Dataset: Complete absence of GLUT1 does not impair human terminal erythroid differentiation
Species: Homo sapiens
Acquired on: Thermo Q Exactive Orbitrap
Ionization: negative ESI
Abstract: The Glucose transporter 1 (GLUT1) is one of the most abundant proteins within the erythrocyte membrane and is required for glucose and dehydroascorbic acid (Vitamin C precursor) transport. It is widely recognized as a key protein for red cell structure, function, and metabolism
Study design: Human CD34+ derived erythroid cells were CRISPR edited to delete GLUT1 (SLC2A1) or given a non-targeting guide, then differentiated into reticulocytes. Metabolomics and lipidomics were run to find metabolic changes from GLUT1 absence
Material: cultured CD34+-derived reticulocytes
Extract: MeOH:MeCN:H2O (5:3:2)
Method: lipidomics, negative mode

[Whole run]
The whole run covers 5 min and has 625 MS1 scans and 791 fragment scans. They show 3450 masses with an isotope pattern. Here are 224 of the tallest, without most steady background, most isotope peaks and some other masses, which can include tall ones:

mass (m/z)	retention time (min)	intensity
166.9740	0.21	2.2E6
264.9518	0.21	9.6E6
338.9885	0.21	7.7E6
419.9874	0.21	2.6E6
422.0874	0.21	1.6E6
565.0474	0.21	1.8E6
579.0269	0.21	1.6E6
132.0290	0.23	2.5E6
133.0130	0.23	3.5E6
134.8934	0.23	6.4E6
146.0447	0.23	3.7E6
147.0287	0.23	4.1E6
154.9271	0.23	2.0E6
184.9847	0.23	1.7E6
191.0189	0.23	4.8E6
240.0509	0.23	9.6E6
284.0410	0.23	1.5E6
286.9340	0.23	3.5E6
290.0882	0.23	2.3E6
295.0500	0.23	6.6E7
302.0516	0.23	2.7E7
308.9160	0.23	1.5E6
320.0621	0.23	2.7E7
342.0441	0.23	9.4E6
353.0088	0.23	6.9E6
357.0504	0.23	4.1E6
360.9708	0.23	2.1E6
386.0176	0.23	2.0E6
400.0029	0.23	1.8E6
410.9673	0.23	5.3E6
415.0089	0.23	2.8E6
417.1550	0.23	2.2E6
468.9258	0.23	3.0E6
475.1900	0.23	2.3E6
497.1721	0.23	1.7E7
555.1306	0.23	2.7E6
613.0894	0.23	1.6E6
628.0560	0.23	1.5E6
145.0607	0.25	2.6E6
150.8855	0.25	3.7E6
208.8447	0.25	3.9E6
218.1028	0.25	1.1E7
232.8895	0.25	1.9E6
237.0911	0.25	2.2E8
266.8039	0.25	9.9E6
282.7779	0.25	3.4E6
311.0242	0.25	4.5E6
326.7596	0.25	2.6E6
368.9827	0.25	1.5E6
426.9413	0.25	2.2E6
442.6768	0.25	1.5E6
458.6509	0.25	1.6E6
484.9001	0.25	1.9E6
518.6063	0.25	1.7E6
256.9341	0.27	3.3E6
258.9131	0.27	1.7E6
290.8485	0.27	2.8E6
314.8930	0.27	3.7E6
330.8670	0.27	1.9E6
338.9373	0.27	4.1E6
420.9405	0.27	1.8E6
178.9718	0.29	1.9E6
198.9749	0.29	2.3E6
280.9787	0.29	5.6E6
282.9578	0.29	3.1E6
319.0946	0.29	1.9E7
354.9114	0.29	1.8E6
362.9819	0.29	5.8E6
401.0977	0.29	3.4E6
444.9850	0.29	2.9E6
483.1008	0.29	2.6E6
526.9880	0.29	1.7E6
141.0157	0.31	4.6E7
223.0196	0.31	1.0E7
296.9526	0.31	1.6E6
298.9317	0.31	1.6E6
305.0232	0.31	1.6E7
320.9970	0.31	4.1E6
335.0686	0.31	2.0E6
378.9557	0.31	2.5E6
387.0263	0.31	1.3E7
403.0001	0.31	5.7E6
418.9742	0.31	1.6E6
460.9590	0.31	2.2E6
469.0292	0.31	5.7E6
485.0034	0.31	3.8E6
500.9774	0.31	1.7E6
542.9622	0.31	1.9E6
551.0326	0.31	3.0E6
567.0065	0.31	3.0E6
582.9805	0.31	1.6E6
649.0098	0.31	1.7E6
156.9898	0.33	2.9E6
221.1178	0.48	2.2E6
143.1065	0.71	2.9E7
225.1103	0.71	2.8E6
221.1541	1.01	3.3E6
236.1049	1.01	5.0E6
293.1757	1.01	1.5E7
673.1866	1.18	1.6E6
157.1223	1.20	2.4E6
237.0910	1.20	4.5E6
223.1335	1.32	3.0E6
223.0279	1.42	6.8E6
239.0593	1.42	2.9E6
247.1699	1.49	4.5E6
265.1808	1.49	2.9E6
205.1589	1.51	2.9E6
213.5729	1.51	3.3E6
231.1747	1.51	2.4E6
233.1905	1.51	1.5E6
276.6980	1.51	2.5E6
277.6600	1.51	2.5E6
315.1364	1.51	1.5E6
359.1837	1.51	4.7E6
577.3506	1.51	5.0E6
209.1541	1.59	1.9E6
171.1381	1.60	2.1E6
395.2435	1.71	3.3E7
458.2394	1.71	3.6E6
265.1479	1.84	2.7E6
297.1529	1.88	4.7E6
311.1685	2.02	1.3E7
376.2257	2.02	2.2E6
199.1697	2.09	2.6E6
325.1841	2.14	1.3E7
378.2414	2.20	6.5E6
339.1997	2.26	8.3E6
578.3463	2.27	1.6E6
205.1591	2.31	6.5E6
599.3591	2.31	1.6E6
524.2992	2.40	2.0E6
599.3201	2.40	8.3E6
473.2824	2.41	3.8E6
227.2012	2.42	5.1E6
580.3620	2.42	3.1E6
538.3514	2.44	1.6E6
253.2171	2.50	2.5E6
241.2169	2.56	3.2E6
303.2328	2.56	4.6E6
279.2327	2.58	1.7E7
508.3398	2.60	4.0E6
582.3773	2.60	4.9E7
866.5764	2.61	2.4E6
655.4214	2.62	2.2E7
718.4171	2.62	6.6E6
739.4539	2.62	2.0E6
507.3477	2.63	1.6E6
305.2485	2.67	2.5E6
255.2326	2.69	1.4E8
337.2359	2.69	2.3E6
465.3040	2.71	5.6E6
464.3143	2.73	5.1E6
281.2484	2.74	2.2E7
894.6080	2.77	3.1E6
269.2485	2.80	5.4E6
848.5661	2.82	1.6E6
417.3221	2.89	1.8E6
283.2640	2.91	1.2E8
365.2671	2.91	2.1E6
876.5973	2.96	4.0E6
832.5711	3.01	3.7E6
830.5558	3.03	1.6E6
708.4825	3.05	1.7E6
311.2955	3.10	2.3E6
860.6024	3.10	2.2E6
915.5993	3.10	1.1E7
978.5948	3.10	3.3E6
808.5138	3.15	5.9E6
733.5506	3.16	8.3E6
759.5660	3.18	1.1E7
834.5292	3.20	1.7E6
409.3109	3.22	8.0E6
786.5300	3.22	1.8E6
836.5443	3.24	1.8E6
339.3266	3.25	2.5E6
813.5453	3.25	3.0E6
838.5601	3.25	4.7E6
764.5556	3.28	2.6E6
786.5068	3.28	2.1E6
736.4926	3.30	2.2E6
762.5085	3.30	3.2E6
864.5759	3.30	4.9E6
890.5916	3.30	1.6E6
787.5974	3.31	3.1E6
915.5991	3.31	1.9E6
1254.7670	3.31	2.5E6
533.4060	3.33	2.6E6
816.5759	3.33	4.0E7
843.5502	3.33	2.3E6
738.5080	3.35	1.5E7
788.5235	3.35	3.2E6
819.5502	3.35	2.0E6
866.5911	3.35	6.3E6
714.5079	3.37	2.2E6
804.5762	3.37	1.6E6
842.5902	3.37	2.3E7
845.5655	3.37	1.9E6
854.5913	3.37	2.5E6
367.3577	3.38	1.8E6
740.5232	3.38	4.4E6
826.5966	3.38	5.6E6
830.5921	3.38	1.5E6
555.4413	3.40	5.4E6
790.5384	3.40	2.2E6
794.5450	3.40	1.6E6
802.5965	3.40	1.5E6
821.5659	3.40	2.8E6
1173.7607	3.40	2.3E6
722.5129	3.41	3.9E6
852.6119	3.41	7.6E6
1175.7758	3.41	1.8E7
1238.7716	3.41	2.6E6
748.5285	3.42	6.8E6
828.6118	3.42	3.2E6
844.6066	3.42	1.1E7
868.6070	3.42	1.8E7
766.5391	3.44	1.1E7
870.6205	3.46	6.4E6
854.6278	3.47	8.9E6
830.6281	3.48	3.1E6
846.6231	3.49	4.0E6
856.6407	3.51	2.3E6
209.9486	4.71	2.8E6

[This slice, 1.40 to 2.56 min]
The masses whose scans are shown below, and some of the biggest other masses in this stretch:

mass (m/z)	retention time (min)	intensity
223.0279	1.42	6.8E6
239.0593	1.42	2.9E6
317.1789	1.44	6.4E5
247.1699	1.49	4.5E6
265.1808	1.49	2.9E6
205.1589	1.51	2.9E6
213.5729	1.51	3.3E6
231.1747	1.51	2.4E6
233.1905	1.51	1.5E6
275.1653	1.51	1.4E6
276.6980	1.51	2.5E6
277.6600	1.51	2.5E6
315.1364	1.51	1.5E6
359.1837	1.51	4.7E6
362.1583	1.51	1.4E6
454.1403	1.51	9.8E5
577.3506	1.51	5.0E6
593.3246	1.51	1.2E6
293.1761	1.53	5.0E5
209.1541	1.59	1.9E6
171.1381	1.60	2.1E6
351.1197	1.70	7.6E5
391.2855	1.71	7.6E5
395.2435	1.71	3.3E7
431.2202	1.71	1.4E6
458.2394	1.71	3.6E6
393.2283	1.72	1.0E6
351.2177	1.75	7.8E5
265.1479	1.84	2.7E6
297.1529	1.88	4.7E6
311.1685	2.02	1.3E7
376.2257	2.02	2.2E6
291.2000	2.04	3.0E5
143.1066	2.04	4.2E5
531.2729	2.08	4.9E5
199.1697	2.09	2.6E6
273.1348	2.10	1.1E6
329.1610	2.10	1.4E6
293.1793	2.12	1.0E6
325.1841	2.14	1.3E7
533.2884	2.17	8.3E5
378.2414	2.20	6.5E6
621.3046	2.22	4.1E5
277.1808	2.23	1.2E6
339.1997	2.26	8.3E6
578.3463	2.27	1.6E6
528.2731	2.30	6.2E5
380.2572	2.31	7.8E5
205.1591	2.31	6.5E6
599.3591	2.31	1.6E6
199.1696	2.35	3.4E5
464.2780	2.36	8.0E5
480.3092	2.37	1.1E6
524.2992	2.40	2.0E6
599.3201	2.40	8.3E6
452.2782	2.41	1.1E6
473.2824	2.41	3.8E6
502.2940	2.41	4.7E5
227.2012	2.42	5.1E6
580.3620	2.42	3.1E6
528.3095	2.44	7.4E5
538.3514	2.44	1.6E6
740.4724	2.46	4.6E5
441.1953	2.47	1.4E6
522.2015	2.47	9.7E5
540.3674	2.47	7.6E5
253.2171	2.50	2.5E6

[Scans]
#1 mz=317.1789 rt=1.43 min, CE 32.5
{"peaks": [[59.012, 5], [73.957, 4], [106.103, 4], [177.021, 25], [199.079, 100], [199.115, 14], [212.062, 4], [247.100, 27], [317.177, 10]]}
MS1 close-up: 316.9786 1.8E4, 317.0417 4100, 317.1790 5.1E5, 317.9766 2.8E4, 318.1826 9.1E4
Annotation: Tentative formulas, best first: C16H29O4S- 0.53. If right, neutral C16H30O4S, [M-H]-. Under C16H29O4S-: fragment formulas: 247.100 C11H19O4S-, 199.115 C11H19OS-, 199.079 C10H15O2S-, 177.021 C6H9O4S-. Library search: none.

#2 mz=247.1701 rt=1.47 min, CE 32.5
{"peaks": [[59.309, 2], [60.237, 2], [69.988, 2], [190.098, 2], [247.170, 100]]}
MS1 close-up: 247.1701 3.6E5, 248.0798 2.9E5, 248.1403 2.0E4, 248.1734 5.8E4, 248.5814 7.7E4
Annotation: The ion is C16H23O2-. A better scan would help confirm this.

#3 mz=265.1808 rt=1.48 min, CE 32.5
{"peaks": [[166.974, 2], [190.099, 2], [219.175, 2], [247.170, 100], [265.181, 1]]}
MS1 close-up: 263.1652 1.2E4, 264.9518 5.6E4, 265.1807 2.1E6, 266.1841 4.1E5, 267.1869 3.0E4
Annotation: C16H25O3-; most likely C16H26O3 as [M-H]-. No structure assigned. (p = 0.79).
Peaks: 265.181: precursor; 247.170: C16H23O2- (loss of H2O)
Chance of each structure for C16H26O3 [M-H]-: 1-(3,5-ditert-butyl-4-hydroxyphenyl)ethane-1,2-diol, CC(C)(C)c1cc(C(O)CO)cc(C(C)(C)C)c1O (0.19); something else (0.81)

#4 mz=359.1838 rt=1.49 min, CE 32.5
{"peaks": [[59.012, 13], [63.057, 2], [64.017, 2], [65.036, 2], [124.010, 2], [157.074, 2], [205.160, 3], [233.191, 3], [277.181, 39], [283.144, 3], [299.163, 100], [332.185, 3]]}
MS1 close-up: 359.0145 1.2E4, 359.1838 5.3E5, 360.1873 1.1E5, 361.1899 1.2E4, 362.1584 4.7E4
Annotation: Best ion formula, uncertain: C19H28NaO5-. This ion alone may not settle the call.

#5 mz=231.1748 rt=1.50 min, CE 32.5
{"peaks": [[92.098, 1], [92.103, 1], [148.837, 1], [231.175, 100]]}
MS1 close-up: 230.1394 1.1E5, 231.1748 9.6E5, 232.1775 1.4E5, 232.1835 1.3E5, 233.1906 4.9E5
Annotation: The ion is C16H23O-. May be an in-source fragment.

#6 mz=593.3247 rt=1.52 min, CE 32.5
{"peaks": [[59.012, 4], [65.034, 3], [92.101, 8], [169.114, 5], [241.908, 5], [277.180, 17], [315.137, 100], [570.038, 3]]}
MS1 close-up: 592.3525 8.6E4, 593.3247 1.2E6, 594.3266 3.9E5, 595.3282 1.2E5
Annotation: Tentative formulas, best first: C32H50O8P- 0.86. If right, neutral C32H51O8P, [M-H]-. Under C32H50O8P-: assigned product ions: 315.137 C22H19O2-, 277.180 C17H25O3-. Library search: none.

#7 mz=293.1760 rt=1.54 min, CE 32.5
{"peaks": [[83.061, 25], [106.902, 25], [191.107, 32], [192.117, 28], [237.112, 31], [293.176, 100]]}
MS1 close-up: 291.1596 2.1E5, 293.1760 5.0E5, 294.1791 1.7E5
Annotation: Best ion formula, uncertain: C17H25O4-.

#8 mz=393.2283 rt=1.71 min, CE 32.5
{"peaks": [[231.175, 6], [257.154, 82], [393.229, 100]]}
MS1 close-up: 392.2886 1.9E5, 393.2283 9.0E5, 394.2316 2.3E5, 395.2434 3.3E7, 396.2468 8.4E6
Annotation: C22H33O6-; most likely C22H34O6 as [M-H]-. No structure assigned. (p = 0.98). Likely class: Cinnamic acids and derivatives.
Peaks: 393.229: precursor; 257.154: C17H21O2- (loss of C5H12O4); 231.175: C16H23O- (loss of C6H10O5)
Chance of each structure for C22H34O6 [M-H]-: CC(C)(C)c1cc(C=CC(=O)OCC(CO)(CO)CO)cc(C(C)(C)C)c1O (in silico) (0.22); something else (0.78)

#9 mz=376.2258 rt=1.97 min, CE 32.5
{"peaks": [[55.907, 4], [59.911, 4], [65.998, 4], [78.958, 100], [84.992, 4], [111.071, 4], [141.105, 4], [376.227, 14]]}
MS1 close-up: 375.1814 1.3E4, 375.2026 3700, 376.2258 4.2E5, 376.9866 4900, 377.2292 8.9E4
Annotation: Best ion formula, uncertain: C18H35NO5P-.

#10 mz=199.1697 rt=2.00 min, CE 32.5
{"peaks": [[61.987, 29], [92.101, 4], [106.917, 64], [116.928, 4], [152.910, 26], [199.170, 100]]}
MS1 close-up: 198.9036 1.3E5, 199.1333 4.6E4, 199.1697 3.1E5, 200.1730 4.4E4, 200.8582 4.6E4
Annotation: Best ion formula, uncertain: C12H23O2-. Much of the strong signal is not assigned to this ion.

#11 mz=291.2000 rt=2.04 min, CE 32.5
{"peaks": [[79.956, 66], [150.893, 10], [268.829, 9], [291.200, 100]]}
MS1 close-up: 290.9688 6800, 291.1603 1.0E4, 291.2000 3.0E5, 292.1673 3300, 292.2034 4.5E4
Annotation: Best ion formula, uncertain: C15H31O3S-. This ion alone may not settle the call.

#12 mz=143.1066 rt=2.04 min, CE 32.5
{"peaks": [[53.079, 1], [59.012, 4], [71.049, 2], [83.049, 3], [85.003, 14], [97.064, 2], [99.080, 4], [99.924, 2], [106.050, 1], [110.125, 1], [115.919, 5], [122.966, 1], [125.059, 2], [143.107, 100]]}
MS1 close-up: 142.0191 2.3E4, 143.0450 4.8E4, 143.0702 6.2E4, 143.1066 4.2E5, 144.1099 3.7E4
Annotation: Neutral losses: C2H6O to 97.064. No confident formula. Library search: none.

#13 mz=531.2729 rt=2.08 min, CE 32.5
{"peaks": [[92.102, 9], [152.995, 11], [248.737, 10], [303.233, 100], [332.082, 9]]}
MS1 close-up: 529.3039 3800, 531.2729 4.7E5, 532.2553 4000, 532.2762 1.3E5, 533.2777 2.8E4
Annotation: Best ion formula, uncertain: C26H44O9P-.

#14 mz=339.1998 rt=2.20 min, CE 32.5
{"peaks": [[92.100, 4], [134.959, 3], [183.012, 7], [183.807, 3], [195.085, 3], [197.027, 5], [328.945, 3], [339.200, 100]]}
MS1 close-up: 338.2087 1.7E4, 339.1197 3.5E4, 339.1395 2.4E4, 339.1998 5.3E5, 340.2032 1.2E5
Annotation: Best ion formula, uncertain: C19H31O3S-. (p = 0.67).
Peaks: 339.200: precursor; 197.027: C9H9O3S- (loss of C10H22); 195.085: C11H15OS- (loss of C8H16O2); 183.012: C8H7O3S- (loss of C11H24)
Chance of each structure for C19H32O3S [M-H]-: 4-tridecylbenzenesulfonic acid, CCCCCCCCCCCCCc1ccc(S(=O)(=O)O)cc1 (0.20); 3-tridecylbenzenesulfonic acid, CCCCCCCCCCCCCc1cccc(S(=O)(=O)O)c1 (0.05); something else (0.75)

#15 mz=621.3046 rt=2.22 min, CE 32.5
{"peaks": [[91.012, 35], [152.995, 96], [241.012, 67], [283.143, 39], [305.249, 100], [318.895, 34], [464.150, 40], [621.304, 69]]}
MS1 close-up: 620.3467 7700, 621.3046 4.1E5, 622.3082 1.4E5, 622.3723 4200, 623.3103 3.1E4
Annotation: LPI 20:3, C29H51O12P, [M-H]-; lysophosphatidylinositol by its class-specific fragments.
Peaks: 621.304: precursor; 152.995: C3H6O5P-

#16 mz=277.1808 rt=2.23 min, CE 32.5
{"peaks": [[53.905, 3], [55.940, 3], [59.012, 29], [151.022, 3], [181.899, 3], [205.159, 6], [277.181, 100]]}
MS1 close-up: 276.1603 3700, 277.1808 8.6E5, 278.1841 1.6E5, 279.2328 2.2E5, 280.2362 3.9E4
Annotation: Best ion formula, uncertain: C17H25O3-.

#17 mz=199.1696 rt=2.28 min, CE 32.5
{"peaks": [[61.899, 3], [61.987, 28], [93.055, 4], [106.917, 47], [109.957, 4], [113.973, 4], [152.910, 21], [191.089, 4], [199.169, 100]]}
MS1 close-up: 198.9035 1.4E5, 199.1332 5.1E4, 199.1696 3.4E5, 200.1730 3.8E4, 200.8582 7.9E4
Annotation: Best ion formula, uncertain: C12H23O2-.

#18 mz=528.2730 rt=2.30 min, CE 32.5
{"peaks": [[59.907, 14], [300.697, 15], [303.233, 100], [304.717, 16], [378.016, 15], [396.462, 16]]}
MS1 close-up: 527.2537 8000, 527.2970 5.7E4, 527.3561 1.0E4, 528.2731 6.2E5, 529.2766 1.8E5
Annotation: C26H43NO8P-; most likely C26H44NO8P as [M-H]-. No structure assigned. A better scan would help confirm this. (p = 0.81).
Chance of each structure for C26H44NO8P [M-H]-: CCCCCC=CCC=CCC=CCC=CCCCC(=O)OC(COC=O)COP(=O)(O)OCCN (in silico) (0.09); CCCCCC=CCC=CCC=CCC=CCCCC(=O)OCC(COP(=O)(O)OCCN)OC=O (in silico) (0.04); something else (0.87)

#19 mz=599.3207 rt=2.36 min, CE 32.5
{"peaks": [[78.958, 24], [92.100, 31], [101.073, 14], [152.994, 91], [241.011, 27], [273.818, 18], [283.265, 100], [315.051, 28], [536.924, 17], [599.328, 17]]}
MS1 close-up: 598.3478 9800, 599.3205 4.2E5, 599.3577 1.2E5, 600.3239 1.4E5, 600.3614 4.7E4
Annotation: lysophosphatidylinositol; LPI 18:0; C27H53O12P; [M-H]-.
Peaks: 241.011: C6H10O8P-; 152.994: C3H6O5P-; 78.958: O3P-

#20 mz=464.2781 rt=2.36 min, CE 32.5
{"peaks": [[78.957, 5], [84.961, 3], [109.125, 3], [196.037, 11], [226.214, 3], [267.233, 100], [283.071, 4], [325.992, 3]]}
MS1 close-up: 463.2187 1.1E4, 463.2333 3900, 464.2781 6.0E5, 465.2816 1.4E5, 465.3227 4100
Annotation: lysophosphatidylethanolamine; LPE 17:1; C22H44NO7P; [M-H]-.
Peaks: 196.037: C5H11NO5P-

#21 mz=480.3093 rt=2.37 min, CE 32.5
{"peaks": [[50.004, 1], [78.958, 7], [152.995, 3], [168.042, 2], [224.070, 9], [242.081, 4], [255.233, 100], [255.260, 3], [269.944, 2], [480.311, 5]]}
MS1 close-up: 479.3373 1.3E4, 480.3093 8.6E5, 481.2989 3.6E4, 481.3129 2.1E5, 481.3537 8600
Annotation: C23H47NO7P-; most likely C23H48NO7P as [M-H]-. No structure assigned. (p = 0.99).
Peaks: 480.311: precursor; 255.233: C16H31O2-

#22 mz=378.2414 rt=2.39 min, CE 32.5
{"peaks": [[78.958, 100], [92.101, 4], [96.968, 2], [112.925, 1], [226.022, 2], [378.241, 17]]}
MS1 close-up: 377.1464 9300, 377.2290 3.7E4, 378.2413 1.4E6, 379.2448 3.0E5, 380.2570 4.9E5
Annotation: The ion is C18H37NO5P-. Much of the strong signal is not assigned to this ion.

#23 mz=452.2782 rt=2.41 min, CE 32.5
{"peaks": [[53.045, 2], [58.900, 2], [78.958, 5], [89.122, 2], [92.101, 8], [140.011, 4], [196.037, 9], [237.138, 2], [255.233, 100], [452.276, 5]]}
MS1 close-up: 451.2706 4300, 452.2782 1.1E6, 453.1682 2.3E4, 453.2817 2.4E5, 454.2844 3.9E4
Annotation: lysophosphatidylethanolamine; LPE 16:0; C21H44NO7P; [M-H]-.
Peaks: 452.276: precursor; 255.233: C16H31O2- (loss of C5H12NO5P); 196.037: C5H11NO5P-; 140.011: C2H7NO4P-

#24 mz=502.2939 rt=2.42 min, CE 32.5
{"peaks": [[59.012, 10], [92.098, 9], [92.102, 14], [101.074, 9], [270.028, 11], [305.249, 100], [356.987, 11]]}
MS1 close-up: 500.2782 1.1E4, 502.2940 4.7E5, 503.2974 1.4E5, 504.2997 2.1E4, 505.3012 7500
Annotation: Probably LPE 20:3, C25H46NO7P, as [M-H]-. (p = 0.80).
Peaks: 270.028: C11H11O6P-•

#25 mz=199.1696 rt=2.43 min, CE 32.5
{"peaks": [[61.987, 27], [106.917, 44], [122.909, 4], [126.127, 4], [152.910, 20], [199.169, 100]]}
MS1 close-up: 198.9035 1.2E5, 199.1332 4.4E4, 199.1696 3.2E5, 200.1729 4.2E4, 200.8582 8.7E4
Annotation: Best ion formula, uncertain: C12H23O2-.

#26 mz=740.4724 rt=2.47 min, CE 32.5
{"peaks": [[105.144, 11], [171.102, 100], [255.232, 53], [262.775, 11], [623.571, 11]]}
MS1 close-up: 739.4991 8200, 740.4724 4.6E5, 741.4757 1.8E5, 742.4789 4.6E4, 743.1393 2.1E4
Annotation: Tentative formulas, best first: C36H71NO12P- 0.74. Under C36H71NO12P-: assigned ions: 255.232 C16H31O2-, 171.102 C9H15O3-. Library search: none.

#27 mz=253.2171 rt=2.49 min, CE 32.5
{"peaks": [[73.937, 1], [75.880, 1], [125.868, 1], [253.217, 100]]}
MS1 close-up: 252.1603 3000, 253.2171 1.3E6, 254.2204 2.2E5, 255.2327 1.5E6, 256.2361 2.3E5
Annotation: The ion is C16H29O2-.

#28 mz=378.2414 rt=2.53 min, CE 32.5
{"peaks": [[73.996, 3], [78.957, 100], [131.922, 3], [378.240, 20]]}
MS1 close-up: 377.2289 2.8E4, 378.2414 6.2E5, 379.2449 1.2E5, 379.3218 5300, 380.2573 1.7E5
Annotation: The ion is C18H37NO5P-. Much of the strong signal is not assigned to this ion.

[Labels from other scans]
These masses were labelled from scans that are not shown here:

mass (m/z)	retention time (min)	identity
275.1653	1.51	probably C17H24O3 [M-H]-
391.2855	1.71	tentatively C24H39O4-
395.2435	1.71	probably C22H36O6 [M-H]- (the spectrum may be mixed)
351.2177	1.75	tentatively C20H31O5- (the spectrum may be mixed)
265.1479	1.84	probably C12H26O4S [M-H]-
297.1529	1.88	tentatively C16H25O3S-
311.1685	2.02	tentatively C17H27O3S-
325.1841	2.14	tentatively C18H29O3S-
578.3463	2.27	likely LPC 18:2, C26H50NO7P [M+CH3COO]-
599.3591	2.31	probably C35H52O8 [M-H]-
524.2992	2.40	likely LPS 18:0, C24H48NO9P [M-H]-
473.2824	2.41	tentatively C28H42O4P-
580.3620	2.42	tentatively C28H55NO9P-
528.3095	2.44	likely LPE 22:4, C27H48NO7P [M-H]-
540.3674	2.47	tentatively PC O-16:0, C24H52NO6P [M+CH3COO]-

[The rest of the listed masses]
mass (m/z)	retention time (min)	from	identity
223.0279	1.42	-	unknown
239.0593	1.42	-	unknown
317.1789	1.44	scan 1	unknown
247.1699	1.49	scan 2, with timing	C16H23O2-, probably an in-source fragment of the molecule that gives 265.1808 (C16H26O3)
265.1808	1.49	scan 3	probably C16H26O3 [M-H]-
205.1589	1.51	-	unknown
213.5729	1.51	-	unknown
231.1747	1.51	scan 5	probably C16H23O-
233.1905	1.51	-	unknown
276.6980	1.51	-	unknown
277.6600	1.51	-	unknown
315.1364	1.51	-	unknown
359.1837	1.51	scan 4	tentatively C19H28NaO5-
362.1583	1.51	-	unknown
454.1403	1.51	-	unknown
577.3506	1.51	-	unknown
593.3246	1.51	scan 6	unknown
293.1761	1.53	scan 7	tentatively C17H25O4-
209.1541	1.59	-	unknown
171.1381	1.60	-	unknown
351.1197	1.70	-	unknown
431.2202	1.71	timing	probably [M+Cl]- of the molecule that gives 395.2435 (C22H36O6)
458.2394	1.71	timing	probably [M+NO3]- of the molecule that gives 395.2435 (C22H36O6)
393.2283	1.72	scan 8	probably C22H34O6 [M-H]-
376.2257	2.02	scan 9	tentatively C18H35NO5P-
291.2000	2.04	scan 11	tentatively C15H31O3S-
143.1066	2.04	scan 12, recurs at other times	unknown (perhaps background, or a peak's tail)
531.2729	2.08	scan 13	tentatively C26H44O9P-
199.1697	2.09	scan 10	tentatively C12H23O2- (the spectrum may be mixed)
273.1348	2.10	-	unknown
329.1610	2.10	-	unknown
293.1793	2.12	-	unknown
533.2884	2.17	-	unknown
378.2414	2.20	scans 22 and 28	probably C18H37NO5P- (the spectrum may be mixed)
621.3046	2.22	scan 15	LPI 20:3, C29H51O12P [M-H]-
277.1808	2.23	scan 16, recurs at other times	tentatively C17H25O3- (perhaps background, or a peak's tail)
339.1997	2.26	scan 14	tentatively C19H31O3S-
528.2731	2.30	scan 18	probably C26H44NO8P [M-H]-
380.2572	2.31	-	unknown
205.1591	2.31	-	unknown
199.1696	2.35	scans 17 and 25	tentatively C12H23O2-
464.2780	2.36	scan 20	LPE 17:1, C22H44NO7P [M-H]-
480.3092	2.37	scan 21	probably C23H48NO7P [M-H]-
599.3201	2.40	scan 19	LPI 18:0, C27H53O12P [M-H]-
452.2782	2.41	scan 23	LPE 16:0, C21H44NO7P [M-H]-
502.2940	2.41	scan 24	likely LPE 20:3, C25H46NO7P [M-H]-
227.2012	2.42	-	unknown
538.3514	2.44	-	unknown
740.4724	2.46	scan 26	unknown
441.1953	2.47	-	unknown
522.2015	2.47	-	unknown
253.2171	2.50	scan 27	probably C16H29O2-

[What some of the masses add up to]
- At 1.49 min, 2 masses probably come from one molecule, C16H26O3: 265.1808 [M-H]- and 247.1699 fragment.
- At 1.71 min, 3 masses probably come from one molecule, C22H36O6: 395.2435 [M-H]-, 431.2202 [M+Cl]- and 458.2394 [M+NO3]-.